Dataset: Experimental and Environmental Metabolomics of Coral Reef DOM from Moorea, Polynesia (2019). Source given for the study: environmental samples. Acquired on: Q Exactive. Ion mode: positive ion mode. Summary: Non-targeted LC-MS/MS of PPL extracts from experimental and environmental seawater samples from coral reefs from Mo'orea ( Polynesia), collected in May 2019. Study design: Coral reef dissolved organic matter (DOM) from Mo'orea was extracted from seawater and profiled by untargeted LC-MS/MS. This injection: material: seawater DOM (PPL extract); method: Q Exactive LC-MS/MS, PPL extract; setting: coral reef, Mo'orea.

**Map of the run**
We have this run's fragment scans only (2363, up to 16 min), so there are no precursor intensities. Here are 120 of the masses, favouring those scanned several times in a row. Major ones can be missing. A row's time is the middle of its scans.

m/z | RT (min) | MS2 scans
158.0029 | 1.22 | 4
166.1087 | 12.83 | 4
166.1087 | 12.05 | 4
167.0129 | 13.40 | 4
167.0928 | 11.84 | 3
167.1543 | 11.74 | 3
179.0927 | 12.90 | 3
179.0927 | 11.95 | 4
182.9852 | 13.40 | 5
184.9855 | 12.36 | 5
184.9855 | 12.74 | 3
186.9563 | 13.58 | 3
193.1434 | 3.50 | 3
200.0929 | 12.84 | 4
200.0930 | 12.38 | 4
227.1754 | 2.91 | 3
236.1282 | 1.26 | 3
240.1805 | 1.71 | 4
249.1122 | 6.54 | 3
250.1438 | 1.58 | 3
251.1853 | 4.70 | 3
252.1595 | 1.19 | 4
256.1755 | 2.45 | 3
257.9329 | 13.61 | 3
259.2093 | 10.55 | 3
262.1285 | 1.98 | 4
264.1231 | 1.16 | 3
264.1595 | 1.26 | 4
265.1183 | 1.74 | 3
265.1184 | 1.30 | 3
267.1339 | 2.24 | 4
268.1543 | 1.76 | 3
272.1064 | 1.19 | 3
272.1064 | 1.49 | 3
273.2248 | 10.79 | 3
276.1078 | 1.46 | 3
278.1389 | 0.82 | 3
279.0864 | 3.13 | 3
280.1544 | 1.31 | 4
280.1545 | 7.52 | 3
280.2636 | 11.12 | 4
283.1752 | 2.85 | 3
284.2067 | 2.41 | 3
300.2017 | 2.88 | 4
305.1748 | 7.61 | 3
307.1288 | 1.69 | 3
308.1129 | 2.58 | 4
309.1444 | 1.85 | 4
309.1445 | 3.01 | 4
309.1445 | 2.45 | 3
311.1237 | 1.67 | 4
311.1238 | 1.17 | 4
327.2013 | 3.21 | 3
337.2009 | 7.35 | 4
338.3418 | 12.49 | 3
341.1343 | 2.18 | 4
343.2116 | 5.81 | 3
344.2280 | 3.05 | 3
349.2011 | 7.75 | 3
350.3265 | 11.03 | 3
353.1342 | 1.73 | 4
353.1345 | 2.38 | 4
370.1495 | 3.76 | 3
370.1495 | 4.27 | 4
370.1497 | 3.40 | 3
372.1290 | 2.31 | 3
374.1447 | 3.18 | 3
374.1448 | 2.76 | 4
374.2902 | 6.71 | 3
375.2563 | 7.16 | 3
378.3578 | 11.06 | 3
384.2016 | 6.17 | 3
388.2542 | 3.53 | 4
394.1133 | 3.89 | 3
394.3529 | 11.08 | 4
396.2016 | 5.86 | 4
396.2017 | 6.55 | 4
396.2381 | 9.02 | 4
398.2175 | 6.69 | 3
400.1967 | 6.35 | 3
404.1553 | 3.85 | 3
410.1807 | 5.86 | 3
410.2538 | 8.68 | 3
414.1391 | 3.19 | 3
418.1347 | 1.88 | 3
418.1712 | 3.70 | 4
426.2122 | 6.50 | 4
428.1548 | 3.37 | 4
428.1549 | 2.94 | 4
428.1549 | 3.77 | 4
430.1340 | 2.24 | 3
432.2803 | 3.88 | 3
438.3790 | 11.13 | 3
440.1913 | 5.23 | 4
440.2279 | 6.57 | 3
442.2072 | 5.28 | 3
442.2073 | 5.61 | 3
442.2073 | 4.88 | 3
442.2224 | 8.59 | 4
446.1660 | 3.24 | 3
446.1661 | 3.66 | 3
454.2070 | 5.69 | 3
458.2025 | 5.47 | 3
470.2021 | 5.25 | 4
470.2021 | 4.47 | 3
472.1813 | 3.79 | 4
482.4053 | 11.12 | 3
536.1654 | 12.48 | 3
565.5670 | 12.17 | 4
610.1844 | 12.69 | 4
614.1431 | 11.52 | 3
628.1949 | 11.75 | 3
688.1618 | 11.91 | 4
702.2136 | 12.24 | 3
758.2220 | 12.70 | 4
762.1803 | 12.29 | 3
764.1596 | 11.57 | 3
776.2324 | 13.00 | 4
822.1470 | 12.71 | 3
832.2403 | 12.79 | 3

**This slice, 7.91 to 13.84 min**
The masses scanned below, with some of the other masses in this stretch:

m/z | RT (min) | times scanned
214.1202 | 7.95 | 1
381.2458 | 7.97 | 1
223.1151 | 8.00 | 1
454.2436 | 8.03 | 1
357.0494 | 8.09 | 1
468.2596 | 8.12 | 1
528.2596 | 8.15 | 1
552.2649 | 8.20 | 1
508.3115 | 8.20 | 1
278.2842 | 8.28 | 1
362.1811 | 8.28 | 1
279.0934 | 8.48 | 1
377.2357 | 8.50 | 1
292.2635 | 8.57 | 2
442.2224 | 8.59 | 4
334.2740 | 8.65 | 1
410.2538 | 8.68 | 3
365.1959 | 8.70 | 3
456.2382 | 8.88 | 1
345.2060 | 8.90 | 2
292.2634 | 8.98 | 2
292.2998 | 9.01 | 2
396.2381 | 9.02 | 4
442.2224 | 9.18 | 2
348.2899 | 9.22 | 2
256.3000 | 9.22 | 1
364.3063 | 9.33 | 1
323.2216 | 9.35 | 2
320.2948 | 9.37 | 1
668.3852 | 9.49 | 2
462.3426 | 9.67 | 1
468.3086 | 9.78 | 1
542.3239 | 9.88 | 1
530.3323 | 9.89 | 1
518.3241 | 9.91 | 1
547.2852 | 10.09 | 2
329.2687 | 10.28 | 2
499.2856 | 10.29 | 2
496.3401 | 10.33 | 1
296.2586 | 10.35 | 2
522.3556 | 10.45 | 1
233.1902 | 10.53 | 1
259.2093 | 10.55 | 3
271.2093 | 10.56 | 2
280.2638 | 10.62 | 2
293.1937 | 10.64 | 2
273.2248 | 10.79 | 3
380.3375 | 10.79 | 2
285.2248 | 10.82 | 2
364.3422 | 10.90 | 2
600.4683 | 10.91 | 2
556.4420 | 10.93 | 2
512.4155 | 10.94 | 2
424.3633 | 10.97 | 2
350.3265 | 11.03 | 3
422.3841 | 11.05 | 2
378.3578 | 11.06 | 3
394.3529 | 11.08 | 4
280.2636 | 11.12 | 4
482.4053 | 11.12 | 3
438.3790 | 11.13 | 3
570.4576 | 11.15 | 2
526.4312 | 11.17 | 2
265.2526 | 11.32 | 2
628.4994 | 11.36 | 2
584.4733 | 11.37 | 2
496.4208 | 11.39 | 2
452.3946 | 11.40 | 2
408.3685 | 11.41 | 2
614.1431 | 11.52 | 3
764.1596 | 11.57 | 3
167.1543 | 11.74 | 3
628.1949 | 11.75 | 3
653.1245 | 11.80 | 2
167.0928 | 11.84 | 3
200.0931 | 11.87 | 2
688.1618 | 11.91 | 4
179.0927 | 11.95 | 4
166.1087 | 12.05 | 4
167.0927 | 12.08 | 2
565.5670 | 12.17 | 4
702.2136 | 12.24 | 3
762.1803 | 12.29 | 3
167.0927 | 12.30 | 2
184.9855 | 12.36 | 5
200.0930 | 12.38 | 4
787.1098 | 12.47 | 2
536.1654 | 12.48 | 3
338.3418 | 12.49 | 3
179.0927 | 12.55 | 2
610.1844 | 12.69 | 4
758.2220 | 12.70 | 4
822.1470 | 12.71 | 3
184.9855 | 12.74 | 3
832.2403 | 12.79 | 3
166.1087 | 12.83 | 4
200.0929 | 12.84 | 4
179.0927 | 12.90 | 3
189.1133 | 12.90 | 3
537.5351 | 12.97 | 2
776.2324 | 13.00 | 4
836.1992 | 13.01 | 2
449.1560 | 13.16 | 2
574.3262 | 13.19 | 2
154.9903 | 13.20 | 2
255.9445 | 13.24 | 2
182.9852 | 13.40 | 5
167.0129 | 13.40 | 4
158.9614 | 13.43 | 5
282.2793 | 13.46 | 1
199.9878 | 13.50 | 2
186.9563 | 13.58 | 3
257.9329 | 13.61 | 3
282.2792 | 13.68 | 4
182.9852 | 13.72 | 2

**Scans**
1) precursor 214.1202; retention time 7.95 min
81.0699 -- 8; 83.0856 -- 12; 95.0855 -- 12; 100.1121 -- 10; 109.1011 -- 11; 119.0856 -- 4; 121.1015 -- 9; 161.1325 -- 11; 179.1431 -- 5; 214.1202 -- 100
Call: Tentative composition C12H17NNaO+. This scan alone may not settle the call. Confidence 0.79.
Peak formulas, by exact mass:
214.1202 = C12H17NNaO+ precursor
161.1325 = C12H17+ loss of NNaO
121.1015 = C9H13+ loss of C3H4NNaO
119.0856 = C9H11+ loss of C3H6NNaO
109.1011 = C8H13+ loss of C4H4NNaO
100.1121 = C6H14N+ loss of C6H3NaO
95.0855 = C7H11+ loss of C5H6NNaO
83.0856 = C6H11+ loss of C6H6NNaO
81.0699 = C6H9+ loss of C6H8NNaO

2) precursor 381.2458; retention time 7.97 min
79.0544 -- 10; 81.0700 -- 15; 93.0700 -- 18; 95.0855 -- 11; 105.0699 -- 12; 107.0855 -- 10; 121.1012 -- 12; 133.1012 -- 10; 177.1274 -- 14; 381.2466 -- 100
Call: Tentative formulas, best first: C22H37O3S+, score 0.55. Assuming C22H37O3S+: fragments: 177.1274 C12H17O+, 133.1012 C10H13+, 121.1012 C9H13+, 107.0855 C8H11+, 105.0699 C8H9+, 95.0855 C7H11+, 93.0700 C7H9+, 81.0700 C6H9+, 79.0544 C6H7+.

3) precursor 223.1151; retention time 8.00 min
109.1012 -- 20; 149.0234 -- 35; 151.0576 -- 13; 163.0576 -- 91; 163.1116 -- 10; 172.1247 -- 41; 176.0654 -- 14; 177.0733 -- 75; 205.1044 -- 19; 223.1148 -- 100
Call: C13H19OS+; most likely C13H18OS as [M+H]+. No structure assigned. Confidence 0.88.
Peak formulas, by exact mass:
223.1148 = C13H19OS+ precursor
205.1044 = C13H17S+ loss of H2O
177.0733 = C11H13S+ loss of C2H6O
176.0654 = C11H12S+•
172.1247 = C13H16+•
163.1116 = C11H15O+ loss of C2H4S
163.0576 = C10H11S+ loss of C3H8O
151.0576 = C9H11S+ loss of C4H8O
109.1012 = C8H13+ loss of C5H6OS

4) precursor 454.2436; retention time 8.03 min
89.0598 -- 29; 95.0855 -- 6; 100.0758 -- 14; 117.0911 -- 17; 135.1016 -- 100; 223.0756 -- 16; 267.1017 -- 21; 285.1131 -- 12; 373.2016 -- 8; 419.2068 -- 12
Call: Tentative composition C23H36NO8+. Confidence 0.52.
Peak formulas, by exact mass:
419.2068 = C23H31O7+ loss of H2O + NH3
373.2016 = C22H29O5+
223.0756 = C15H11O2+
135.1016 = C6H15O3+
117.0911 = C6H13O2+
95.0855 = C7H11+
89.0598 = C4H9O2+

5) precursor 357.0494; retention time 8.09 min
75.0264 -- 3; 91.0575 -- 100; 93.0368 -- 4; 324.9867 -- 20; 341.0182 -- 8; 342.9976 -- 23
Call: Tentative formulas, best first: C15H18ClN2O2S2+, score 0.14.

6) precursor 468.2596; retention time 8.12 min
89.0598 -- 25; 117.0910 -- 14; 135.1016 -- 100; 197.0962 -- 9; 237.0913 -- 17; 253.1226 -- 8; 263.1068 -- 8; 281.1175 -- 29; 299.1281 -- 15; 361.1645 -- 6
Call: C24H38NO8+; most likely C24H34O8 as [M+NH4]+. No structure assigned. This scan alone may not settle the call. Confidence 0.91.
Peak formulas, by exact mass:
253.1226 = C17H17O2+
237.0913 = C16H13O2+
197.0962 = C14H13O+
135.1016 = C6H15O3+
117.0910 = C6H13O2+
89.0598 = C4H9O2+

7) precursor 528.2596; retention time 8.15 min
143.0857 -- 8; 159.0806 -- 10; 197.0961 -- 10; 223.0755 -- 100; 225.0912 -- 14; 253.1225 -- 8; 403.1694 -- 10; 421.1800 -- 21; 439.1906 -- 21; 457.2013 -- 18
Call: C29H38NO8+; most likely C29H34O8 as [M+NH4]+. No structure assigned. Confidence 0.72.
Peak formulas, by exact mass:
457.2013 = C29H29O5+
439.1906 = C29H27O4+
253.1225 = C17H17O2+
225.0912 = C15H13O2+
223.0755 = C15H11O2+
197.0961 = C14H13O+
159.0806 = C11H11O+
143.0857 = C11H11+

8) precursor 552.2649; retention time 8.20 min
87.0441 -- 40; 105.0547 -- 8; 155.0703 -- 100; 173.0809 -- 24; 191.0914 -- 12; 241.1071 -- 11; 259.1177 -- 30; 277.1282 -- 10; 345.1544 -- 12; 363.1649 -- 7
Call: Likely CC(O)CC(=O)OC(C)CC(=O)OC(C)CC(=O)OC(C)CC(=O)OC(C)CC(=O)OC(C)CC(=O)O (C24H38O13, [M+NH4]+). Confidence 0.76. Class: Carboxylic acids and derivatives.
Candidates for C24H38O13 [M+NH4]+, with the chance of each:
76% CC(O)CC(=O)OC(C)CC(=O)OC(C)CC(=O)OC(C)CC(=O)OC(C)CC(=O)OC(C)CC(=O)O
24% something else
Peak formulas, by exact mass:
363.1649 = C16H27O9+ loss of C8H15NO4
345.1544 = C16H25O8+
277.1282 = C12H21O7+
259.1177 = C12H19O6+
241.1071 = C12H17O5+
191.0914 = C8H15O5+
173.0809 = C8H13O4+
155.0703 = C8H11O3+
105.0547 = C4H9O3+
87.0441 = C4H7O2+

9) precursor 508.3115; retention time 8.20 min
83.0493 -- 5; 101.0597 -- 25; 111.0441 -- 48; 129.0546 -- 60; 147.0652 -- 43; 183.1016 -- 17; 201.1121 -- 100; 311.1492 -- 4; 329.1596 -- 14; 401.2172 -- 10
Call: Likely O=C(CCCCC(=O)OCCCCOC(=O)CCCCC(=O)OCCCCO)OCCCCO (C24H42O10, [M+NH4]+). Confidence 0.78. Class: Carboxylic acids and derivatives.
Candidates for C24H42O10 [M+NH4]+, with the chance of each:
78% O=C(CCCCC(=O)OCCCCOC(=O)CCCCC(=O)OCCCCO)OCCCCO
22% something else
Peak formulas, by exact mass:
201.1121 = C10H17O4+ from *C(=O)CCCCC(=O)OCCCCO
183.1016 = C10H15O3+
147.0652 = C6H11O4+
129.0546 = C6H9O3+
111.0441 = C6H7O2+
101.0597 = C5H9O2+
83.0493 = C5H7O+

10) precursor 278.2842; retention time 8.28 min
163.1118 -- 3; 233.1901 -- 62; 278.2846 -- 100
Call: Tentative composition C19H36N+.

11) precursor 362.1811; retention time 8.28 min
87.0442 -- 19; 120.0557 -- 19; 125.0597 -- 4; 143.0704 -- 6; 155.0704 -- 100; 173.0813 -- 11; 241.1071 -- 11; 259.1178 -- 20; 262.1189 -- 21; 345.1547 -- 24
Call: Tentatively CC1CC(=O)OC(C)CC(=O)OC(C)CC(=O)OC(C)CC(=O)O1 (C16H24O8, [M+NH4]+). Confidence 0.51.
Candidates for C16H24O8 [M+NH4]+, with the chance of each:
51% CC1CC(=O)OC(C)CC(=O)OC(C)CC(=O)OC(C)CC(=O)O1
49% something else
Peak formulas, by exact mass:
345.1547 = C16H25O8+ loss of NH3
259.1178 = C12H19O6+ loss of C4H9NO2
241.1071 = C12H17O5+ loss of C4H11NO3
173.0813 = C8H13O4+ loss of C8H15NO4
155.0704 = C8H11O3+
143.0704 = C7H11O3+
87.0442 = C4H7O2+

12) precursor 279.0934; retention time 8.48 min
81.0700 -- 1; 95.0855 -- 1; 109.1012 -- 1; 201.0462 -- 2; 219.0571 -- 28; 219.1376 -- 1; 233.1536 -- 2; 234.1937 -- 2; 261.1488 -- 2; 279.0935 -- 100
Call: Tentative composition C18H16OP+.

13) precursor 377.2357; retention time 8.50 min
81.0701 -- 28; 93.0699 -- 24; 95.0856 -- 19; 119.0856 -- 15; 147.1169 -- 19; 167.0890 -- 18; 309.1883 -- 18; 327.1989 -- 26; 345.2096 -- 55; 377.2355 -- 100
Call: Tentative formulas, best first: C19H37O5S+, score 0.67. If right, neutral C19H36O5S, [M+H]+. Assuming C19H37O5S+: assigned product ions: 345.2096 C18H33O4S+, 327.1989 C18H31O3S+, 309.1883 C18H29O2S+, 167.0890 C10H15S+, 147.1169 C11H15+, 119.0856 C9H11+, 95.0856 C7H11+, 93.0699 C7H9+, 81.0701 C6H9+. Mass differences fit CH4O to 345.2096.

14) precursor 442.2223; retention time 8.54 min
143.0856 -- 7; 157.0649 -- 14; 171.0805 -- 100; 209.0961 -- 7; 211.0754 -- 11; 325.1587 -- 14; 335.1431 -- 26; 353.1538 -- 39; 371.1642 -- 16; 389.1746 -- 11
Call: C25H32NO6+; most likely C25H28O6 as [M+NH4]+. No structure assigned. Confidence 0.92.
Peak formulas, by exact mass:
389.1746 = C25H25O4+ loss of 2 H2O + NH3
371.1642 = C25H23O3+
353.1538 = C25H21O2+
325.1587 = C24H21O+
211.0754 = C14H11O2+
209.0961 = C15H13O+
171.0805 = C12H11O+
157.0649 = C11H9O+
143.0856 = C11H11+

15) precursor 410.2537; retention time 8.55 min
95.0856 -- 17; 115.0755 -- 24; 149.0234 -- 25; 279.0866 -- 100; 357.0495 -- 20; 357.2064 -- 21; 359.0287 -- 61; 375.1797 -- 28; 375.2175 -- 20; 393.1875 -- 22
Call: C22H36NO6+; most likely C22H32O6 as [M+NH4]+. No structure assigned. Confidence 0.93.
Peak formulas, by exact mass:
375.2175 = C22H31O5+ loss of H2O + NH3
357.2064 = C22H29O4+ loss of 2 H2O + NH3
149.0234 = C8H5O3+
115.0755 = C6H11O2+
95.0856 = C7H11+

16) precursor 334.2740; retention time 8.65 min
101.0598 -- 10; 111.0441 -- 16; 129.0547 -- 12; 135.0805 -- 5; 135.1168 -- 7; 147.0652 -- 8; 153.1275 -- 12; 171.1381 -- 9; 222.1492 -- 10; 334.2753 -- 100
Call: C21H36NO2+; most likely C21H35NO2 as [M+H]+. No structure assigned. Confidence 0.90.
Peak formulas, by exact mass:
334.2753 = C21H36NO2+ precursor
222.1492 = C13H20NO2+ loss of C8H16
171.1381 = C10H19O2+ loss of C11H17N
153.1275 = C10H17O+ loss of C11H19NO
135.1168 = C10H15+ loss of C11H21NO2
135.0805 = C9H11O+ loss of C12H25NO
111.0441 = C6H7O2+
101.0598 = C5H9O2+

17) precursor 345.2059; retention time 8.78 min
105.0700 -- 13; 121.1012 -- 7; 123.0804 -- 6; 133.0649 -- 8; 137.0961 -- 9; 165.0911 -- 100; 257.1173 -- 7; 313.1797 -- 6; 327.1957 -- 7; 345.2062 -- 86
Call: Ion formula C21H29O4+; adduct and structure open. Confidence 1.00.
Peak formulas, by exact mass:
345.2062 = C21H29O4+ precursor
327.1957 = C21H27O3+ loss of H2O
313.1797 = C20H25O3+ loss of CH4O
257.1173 = C16H17O3+ loss of C5H12O
165.0911 = C10H13O2+ loss of C11H16O2
137.0961 = C9H13O+
133.0649 = C9H9O+
123.0804 = C8H11O+
121.1012 = C9H13+
105.0700 = C8H9+

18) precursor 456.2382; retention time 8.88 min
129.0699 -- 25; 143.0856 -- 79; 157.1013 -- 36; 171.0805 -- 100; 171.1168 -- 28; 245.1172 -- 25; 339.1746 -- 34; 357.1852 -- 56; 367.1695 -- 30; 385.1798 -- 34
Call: Ion formula C26H34NO6+; adduct and structure open. Confidence 1.00.
Peak formulas, by exact mass:
385.1798 = C26H25O3+
367.1695 = C26H23O2+
357.1852 = C25H25O2+
339.1746 = C25H23O+
245.1172 = C15H17O3+
171.1168 = C13H15+
171.0805 = C12H11O+
157.1013 = C12H13+
143.0856 = C11H11+
129.0699 = C10H9+

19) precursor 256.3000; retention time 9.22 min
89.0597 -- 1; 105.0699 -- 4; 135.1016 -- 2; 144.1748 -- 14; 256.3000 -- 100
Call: Ion formula C17H38N+; adduct and structure open. Confidence 0.99.
Peak formulas, by exact mass:
256.3000 = C17H38N+ precursor
144.1748 = C9H22N+ loss of C8H16

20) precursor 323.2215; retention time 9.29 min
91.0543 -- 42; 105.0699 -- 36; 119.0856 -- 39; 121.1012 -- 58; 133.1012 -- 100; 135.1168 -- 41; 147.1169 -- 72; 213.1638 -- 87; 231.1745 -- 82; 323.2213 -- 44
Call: Ion formula C19H31O4+; adduct and structure open. Confidence 1.00.
Peak formulas, by exact mass:
323.2213 = C19H31O4+ precursor
231.1745 = C16H23O+ loss of C3H8O3
213.1638 = C16H21+
147.1169 = C11H15+ loss of C8H16O4
135.1168 = C10H15+ loss of C9H16O4
133.1012 = C10H13+ loss of C9H18O4
121.1012 = C9H13+
119.0856 = C9H11+
105.0699 = C8H9+
91.0543 = C7H7+

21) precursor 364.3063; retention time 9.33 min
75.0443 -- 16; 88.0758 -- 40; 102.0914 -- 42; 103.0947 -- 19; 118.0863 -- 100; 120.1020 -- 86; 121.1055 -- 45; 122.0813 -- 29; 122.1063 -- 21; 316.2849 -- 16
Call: Tentative composition C19H42NO5+. Confidence 0.80.
Candidates for C19H41NO5 [M+H]+, with the chance of each:
16% CCCCCCCCCCCCOCC(O)C[N+]([O-])(CCO)CCO
3% CCCCCCCCCCCCOC(O)CC[N+]([O-])(CCO)CCO
81% something else
Peak formulas, by exact mass:
316.2849 = C18H38NO3+ loss of CH4O2
122.0813 = C4H12NO3+
120.1020 = C5H14NO2+
118.0863 = C5H12NO2+
102.0914 = C5H12NO+
88.0758 = C4H10NO+
75.0443 = C3H7O2+

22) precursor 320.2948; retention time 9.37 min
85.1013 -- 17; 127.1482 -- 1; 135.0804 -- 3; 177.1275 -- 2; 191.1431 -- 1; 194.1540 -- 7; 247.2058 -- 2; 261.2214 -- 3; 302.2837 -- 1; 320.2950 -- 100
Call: Ion formula C21H38NO+; adduct and structure open. Confidence 0.98.
Peak formulas, by exact mass:
320.2950 = C21H38NO+ precursor
302.2837 = C21H36N+ loss of H2O
261.2214 = C18H29O+ loss of C3H9N
247.2058 = C17H27O+ loss of C4H11N
194.1540 = C12H20NO+ loss of C9H18
191.1431 = C13H19O+ loss of C8H19N
177.1275 = C12H17O+ loss of C9H21N
135.0804 = C9H11O+ loss of C12H27N
127.1482 = C9H19+ loss of C12H19NO
85.1013 = C6H13+

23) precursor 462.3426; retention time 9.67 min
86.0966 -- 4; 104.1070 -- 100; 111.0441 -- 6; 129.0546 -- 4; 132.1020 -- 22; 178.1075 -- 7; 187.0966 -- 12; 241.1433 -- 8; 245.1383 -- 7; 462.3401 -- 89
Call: Tentatively LDGCC 14:0, CCCCCCCCCCCCCC(=O)OCC(O)COC(OCC[N+](C)(C)C)C(=O)[O-] or a related isomer (C24H47NO7, [M+H]+). Confidence 0.64.
Candidates for C24H47NO7 [M+H]+, with the chance of each:
43% LDGCC 14:0, CCCCCCCCCCCCCC(=O)OCC(O)COC(OCC[N+](C)(C)C)C(=O)[O-]
57% something else
Peak formulas, by exact mass:
462.3401 = C24H48NO7+ precursor
245.1383 = C12H21O5+
241.1433 = C13H21O4+
187.0966 = C9H15O4+
178.1075 = C7H16NO4+
132.1020 = C6H14NO2+
111.0441 = C6H7O2+
104.1070 = C5H14NO+
86.0966 = C5H12N+

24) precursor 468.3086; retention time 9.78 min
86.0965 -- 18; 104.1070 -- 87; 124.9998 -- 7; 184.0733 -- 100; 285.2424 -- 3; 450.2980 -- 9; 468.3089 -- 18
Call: [M+H]+ of LPC 14:0, C22H46NO7P (rule-based lipid annotation).
Peak formulas, by exact mass:
468.3089 = C22H47NO7P+ precursor
450.2980 = C22H45NO6P+ loss of H2O
184.0733 = C5H15NO4P+
124.9998 = C2H6O4P+
104.1070 = C5H14NO+
86.0965 = C5H12N+

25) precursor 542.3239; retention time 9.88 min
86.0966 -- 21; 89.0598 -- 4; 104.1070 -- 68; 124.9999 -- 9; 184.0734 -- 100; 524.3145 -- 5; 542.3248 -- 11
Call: Lipid: LPC 20:5 (C28H48NO7P, [M+H]+).
Peak formulas, by exact mass:
542.3248 = C28H49NO7P+ precursor
524.3145 = C28H47NO6P+ loss of H2O
184.0734 = C5H15NO4P+
124.9999 = C2H6O4P+
104.1070 = C5H14NO+
86.0966 = C5H12N+

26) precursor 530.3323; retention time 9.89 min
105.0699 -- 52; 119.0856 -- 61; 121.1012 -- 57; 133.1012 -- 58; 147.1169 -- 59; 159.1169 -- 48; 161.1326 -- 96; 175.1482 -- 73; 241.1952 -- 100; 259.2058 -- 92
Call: C27H48NO9+; most likely C27H44O9 as [M+NH4]+. No structure assigned. Confidence 0.97.
Peak formulas, by exact mass:
259.2058 = C18H27O+
241.1952 = C18H25+
175.1482 = C13H19+
161.1326 = C12H17+
159.1169 = C12H15+
147.1169 = C11H15+
133.1012 = C10H13+
121.1012 = C9H13+
119.0856 = C9H11+
105.0699 = C8H9+

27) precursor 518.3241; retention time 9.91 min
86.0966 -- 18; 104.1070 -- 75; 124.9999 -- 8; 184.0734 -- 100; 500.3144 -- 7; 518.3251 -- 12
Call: Fragments are those of a lysophosphatidylcholine. Mass fits LPC 18:3, C26H48NO7P, as [M+H]+. Double-bond position and branching are not determined.
Peak formulas, by exact mass:
518.3251 = C26H49NO7P+ precursor
500.3144 = C26H47NO6P+ loss of H2O
184.0734 = C5H15NO4P+
124.9999 = C2H6O4P+
104.1070 = C5H14NO+
86.0966 = C5H12N+

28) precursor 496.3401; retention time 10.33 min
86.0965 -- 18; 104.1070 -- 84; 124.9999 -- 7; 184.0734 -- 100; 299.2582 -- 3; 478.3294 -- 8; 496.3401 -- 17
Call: [M+H]+ of LPC 16:0, C24H50NO7P (rule-based lipid annotation).
Peak formulas, by exact mass:
496.3401 = C24H51NO7P+ precursor
478.3294 = C24H49NO6P+ loss of H2O
184.0734 = C5H15NO4P+
124.9999 = C2H6O4P+
104.1070 = C5H14NO+
86.0965 = C5H12N+

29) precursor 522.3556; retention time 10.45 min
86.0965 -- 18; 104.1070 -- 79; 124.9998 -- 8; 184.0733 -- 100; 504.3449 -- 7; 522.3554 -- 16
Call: Lipid: LPC 18:1 (C26H52NO7P, [M+H]+).
Peak formulas, by exact mass:
522.3554 = C26H53NO7P+ precursor
504.3449 = C26H51NO6P+ loss of H2O
184.0733 = C5H15NO4P+
124.9998 = C2H6O4P+
104.1070 = C5H14NO+
86.0965 = C5H12N+

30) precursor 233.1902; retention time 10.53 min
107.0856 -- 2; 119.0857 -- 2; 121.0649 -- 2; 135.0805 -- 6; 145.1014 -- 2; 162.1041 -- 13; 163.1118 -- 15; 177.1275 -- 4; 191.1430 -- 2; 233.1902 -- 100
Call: Ion formula C16H25O+; adduct and structure open. Confidence 1.00.
Peak formulas, by exact mass:
233.1902 = C16H25O+ precursor
191.1430 = C13H19O+ loss of C3H6
177.1275 = C12H17O+ loss of C4H8
163.1118 = C11H15O+ loss of C5H10
162.1041 = C11H14O+•
145.1014 = C11H13+ loss of C5H12O
135.0805 = C9H11O+ loss of C7H14
121.0649 = C8H9O+ loss of C8H16
119.0857 = C9H11+ loss of C7H14O
107.0856 = C8H11+ loss of C8H14O

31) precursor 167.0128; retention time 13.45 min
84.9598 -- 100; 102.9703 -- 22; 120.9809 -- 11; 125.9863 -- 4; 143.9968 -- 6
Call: Likely inorganic or metal-containing ion. Confidence 0.80.

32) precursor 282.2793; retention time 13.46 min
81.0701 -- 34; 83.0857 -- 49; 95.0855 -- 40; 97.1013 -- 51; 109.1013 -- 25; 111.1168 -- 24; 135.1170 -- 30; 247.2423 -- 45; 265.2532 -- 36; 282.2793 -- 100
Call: Tentatively the lipid FA 18:1 amide (C18H35NO, [M+H]+). Confidence 0.64.
Peak formulas, by exact mass:
282.2793 = C18H36NO+ precursor
265.2532 = C18H33O+ loss of NH3
247.2423 = C18H31+ loss of H2O + NH3
135.1170 = C10H15+
111.1168 = C8H15+ loss of C10H21NO
109.1013 = C8H13+ loss of C10H23NO
97.1013 = C7H13+ loss of C11H23NO
95.0855 = C7H11+ loss of C11H25NO
83.0857 = C6H11+ loss of C12H25NO
81.0701 = C6H9+

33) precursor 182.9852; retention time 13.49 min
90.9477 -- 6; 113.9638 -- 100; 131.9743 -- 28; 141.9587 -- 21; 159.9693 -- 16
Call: Likely inorganic or metal-containing ion. Confidence 0.80.

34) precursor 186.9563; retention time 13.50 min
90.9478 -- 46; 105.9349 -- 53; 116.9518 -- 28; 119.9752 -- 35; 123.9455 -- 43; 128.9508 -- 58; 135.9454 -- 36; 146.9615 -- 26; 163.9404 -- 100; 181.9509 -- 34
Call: Likely inorganic or metal-containing ion. Confidence 0.80.

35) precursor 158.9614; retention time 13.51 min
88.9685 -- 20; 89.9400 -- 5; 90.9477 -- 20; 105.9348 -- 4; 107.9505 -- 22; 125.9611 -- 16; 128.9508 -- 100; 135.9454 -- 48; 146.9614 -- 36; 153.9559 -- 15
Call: Likely salt cluster ion. Confidence 0.80.

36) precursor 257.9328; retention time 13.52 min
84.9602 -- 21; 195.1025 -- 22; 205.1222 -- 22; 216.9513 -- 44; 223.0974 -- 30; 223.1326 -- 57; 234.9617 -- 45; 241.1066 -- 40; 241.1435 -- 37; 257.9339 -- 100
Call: Unassigned.

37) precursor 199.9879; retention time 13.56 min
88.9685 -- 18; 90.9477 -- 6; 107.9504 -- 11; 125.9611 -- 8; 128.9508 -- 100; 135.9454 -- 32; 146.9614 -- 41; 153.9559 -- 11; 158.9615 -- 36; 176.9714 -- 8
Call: Likely inorganic or metal-containing ion. Confidence 0.80.

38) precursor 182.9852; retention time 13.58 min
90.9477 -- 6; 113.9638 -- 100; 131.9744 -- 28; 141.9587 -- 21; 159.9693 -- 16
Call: Likely inorganic or metal-containing ion. Confidence 0.80.

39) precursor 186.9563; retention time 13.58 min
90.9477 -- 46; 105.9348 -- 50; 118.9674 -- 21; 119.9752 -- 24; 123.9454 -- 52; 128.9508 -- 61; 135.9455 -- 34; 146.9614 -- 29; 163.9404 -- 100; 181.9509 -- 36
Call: Likely inorganic or metal-containing ion. Confidence 0.80.

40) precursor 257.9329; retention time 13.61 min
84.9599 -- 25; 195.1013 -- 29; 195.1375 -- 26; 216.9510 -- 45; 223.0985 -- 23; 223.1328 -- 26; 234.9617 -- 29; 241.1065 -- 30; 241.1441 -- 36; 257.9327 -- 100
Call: No annotation.

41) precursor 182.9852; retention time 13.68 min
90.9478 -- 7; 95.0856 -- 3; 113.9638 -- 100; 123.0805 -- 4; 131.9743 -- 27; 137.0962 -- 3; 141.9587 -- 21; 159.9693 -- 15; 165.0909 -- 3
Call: Probably not a sample metabolite as such: iron adduct ion, FeC5H7N2O2+. This scan alone may not settle the call. Confidence 0.92.

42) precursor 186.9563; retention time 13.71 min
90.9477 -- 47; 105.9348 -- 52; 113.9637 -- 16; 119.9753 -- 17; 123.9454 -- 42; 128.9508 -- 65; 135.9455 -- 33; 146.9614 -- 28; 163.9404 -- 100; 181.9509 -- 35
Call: Likely inorganic or metal-containing ion. Confidence 0.80.

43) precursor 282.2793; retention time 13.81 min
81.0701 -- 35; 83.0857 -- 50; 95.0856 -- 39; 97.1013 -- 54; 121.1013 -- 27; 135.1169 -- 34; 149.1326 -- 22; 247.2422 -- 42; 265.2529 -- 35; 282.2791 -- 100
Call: Tentatively the lipid FA 18:1 amide (C18H35NO, [M+H]+). Confidence 0.64.
Peak formulas, by exact mass:
282.2791 = C18H36NO+ precursor
265.2529 = C18H33O+ loss of NH3
247.2422 = C18H31+ loss of H2O + NH3
149.1326 = C11H17+
135.1169 = C10H15+
121.1013 = C9H13+
97.1013 = C7H13+ loss of C11H23NO
95.0856 = C7H11+ loss of C11H25NO
83.0857 = C6H11+ loss of C12H25NO
81.0701 = C6H9+

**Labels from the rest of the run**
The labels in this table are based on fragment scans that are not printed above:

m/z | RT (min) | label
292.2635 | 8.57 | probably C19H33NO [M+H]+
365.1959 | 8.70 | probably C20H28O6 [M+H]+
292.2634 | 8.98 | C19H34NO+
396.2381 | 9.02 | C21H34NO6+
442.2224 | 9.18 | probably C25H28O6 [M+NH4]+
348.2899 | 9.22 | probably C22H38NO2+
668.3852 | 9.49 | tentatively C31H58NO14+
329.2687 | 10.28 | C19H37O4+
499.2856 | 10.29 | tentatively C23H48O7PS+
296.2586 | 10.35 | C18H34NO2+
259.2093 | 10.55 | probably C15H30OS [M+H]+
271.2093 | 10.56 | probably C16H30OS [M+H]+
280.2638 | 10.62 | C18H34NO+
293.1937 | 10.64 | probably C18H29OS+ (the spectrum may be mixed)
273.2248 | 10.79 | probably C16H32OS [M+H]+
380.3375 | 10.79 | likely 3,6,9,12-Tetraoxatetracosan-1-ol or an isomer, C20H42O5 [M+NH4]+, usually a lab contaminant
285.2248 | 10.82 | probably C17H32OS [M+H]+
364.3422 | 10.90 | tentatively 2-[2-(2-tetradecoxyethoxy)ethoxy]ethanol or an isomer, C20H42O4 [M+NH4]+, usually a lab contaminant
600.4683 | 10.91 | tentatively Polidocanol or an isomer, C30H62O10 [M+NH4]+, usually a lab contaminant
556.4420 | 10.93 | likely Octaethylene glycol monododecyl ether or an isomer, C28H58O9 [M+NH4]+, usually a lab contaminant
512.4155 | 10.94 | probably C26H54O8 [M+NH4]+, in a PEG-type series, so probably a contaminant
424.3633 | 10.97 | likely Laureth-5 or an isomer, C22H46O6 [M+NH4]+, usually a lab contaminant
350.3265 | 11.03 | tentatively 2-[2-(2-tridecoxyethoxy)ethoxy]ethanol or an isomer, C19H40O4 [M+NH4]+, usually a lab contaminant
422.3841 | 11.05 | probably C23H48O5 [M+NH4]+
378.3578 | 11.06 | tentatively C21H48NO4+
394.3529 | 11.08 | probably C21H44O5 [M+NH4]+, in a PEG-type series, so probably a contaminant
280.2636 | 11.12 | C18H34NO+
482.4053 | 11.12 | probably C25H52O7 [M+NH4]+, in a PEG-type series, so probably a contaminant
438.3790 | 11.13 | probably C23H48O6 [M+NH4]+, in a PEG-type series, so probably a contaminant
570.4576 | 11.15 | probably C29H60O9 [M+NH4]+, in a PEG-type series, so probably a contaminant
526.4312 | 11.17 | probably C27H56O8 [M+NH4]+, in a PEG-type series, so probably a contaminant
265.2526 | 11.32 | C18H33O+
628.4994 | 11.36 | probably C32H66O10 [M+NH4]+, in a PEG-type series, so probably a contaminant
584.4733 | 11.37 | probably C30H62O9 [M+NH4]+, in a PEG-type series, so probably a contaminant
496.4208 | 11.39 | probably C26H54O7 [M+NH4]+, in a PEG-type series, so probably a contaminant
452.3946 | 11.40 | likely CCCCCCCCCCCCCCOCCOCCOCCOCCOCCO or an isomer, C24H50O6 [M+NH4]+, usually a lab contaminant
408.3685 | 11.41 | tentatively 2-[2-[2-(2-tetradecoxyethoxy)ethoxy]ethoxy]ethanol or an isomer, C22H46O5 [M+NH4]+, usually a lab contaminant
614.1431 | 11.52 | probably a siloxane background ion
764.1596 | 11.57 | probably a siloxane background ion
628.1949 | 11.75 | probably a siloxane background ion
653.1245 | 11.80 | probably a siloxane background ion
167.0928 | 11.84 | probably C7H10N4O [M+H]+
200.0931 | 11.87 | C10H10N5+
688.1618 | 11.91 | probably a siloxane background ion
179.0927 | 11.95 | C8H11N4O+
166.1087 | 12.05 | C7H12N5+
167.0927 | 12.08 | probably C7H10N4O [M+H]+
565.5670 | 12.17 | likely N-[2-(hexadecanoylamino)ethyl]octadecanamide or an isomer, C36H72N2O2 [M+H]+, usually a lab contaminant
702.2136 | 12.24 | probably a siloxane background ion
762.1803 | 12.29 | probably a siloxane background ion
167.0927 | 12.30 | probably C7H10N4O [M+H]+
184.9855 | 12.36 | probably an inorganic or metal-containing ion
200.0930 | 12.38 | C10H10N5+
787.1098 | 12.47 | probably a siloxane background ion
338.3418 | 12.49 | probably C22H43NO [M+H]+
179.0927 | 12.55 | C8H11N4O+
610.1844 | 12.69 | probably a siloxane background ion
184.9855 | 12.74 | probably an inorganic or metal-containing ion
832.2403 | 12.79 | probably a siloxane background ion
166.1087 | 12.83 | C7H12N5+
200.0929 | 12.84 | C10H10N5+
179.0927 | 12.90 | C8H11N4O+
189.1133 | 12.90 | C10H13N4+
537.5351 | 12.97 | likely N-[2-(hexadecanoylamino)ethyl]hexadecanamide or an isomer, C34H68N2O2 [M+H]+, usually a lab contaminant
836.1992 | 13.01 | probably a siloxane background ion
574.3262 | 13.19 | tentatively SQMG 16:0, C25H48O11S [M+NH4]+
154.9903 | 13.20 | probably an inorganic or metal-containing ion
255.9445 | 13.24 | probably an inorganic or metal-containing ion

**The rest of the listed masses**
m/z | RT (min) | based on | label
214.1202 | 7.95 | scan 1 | tentatively C12H17NNaO+
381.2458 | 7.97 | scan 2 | no label
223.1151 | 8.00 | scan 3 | probably C13H18OS [M+H]+
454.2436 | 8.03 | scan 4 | tentatively C23H36NO8+
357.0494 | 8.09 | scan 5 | no label
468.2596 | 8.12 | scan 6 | probably C24H34O8 [M+NH4]+
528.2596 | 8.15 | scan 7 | probably C29H34O8 [M+NH4]+
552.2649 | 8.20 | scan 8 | likely CC(O)CC(=O)OC(C)CC(=O)OC(C)CC(=O)OC(C)CC(=O)OC(C)CC(=O)OC(C)CC(=O)O, C24H38O13 [M+NH4]+, usually a lab contaminant
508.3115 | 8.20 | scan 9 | likely O=C(CCCCC(=O)OCCCCOC(=O)CCCCC(=O)OCCCCO)OCCCCO, C24H42O10 [M+NH4]+, usually a lab contaminant
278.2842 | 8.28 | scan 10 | tentatively C19H36N+
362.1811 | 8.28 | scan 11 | tentatively CC1CC(=O)OC(C)CC(=O)OC(C)CC(=O)OC(C)CC(=O)O1, C16H24O8 [M+NH4]+
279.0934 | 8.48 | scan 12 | tentatively C18H16OP+
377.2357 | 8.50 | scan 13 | no label
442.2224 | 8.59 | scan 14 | probably C25H28O6 [M+NH4]+
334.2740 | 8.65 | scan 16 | probably C21H35NO2 [M+H]+
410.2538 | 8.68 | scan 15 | probably C22H32O6 [M+NH4]+
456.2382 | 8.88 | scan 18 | C26H34NO6+
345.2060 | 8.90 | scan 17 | C21H29O4+
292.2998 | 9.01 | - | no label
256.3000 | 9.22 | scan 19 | C17H38N+
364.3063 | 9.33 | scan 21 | tentatively C19H42NO5+
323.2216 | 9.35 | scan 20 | C19H31O4+
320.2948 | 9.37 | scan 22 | C21H38NO+
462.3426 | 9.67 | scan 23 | tentatively LDGCC 14:0 or an isomer, C24H47NO7 [M+H]+
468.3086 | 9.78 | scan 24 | LPC 14:0, C22H46NO7P [M+H]+
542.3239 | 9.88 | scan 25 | LPC 20:5, C28H48NO7P [M+H]+
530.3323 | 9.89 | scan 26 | probably C27H44O9 [M+NH4]+
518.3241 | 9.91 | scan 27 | LPC 18:3, C26H48NO7P [M+H]+
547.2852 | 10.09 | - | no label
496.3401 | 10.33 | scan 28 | LPC 16:0, C24H50NO7P [M+H]+
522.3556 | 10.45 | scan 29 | LPC 18:1, C26H52NO7P [M+H]+
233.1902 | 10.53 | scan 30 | C16H25O+
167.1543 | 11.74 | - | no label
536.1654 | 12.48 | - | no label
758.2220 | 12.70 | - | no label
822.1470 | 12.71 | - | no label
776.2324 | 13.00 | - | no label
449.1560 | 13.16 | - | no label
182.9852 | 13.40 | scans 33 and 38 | probably an inorganic or metal-containing ion
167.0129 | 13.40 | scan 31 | probably an inorganic or metal-containing ion
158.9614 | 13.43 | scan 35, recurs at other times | probably a salt cluster ion (perhaps background, or a peak's tail)
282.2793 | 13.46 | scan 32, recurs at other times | tentatively FA 18:1 amide, C18H35NO [M+H]+, usually a lab contaminant (perhaps background, or a peak's tail)
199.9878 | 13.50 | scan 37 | probably an inorganic or metal-containing ion
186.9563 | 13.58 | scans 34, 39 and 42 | probably an inorganic or metal-containing ion
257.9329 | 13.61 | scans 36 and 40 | no label
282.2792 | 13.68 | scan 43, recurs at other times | tentatively FA 18:1 amide, C18H35NO [M+H]+, usually a lab contaminant (perhaps background, or a peak's tail)
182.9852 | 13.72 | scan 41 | probably an iron adduct ion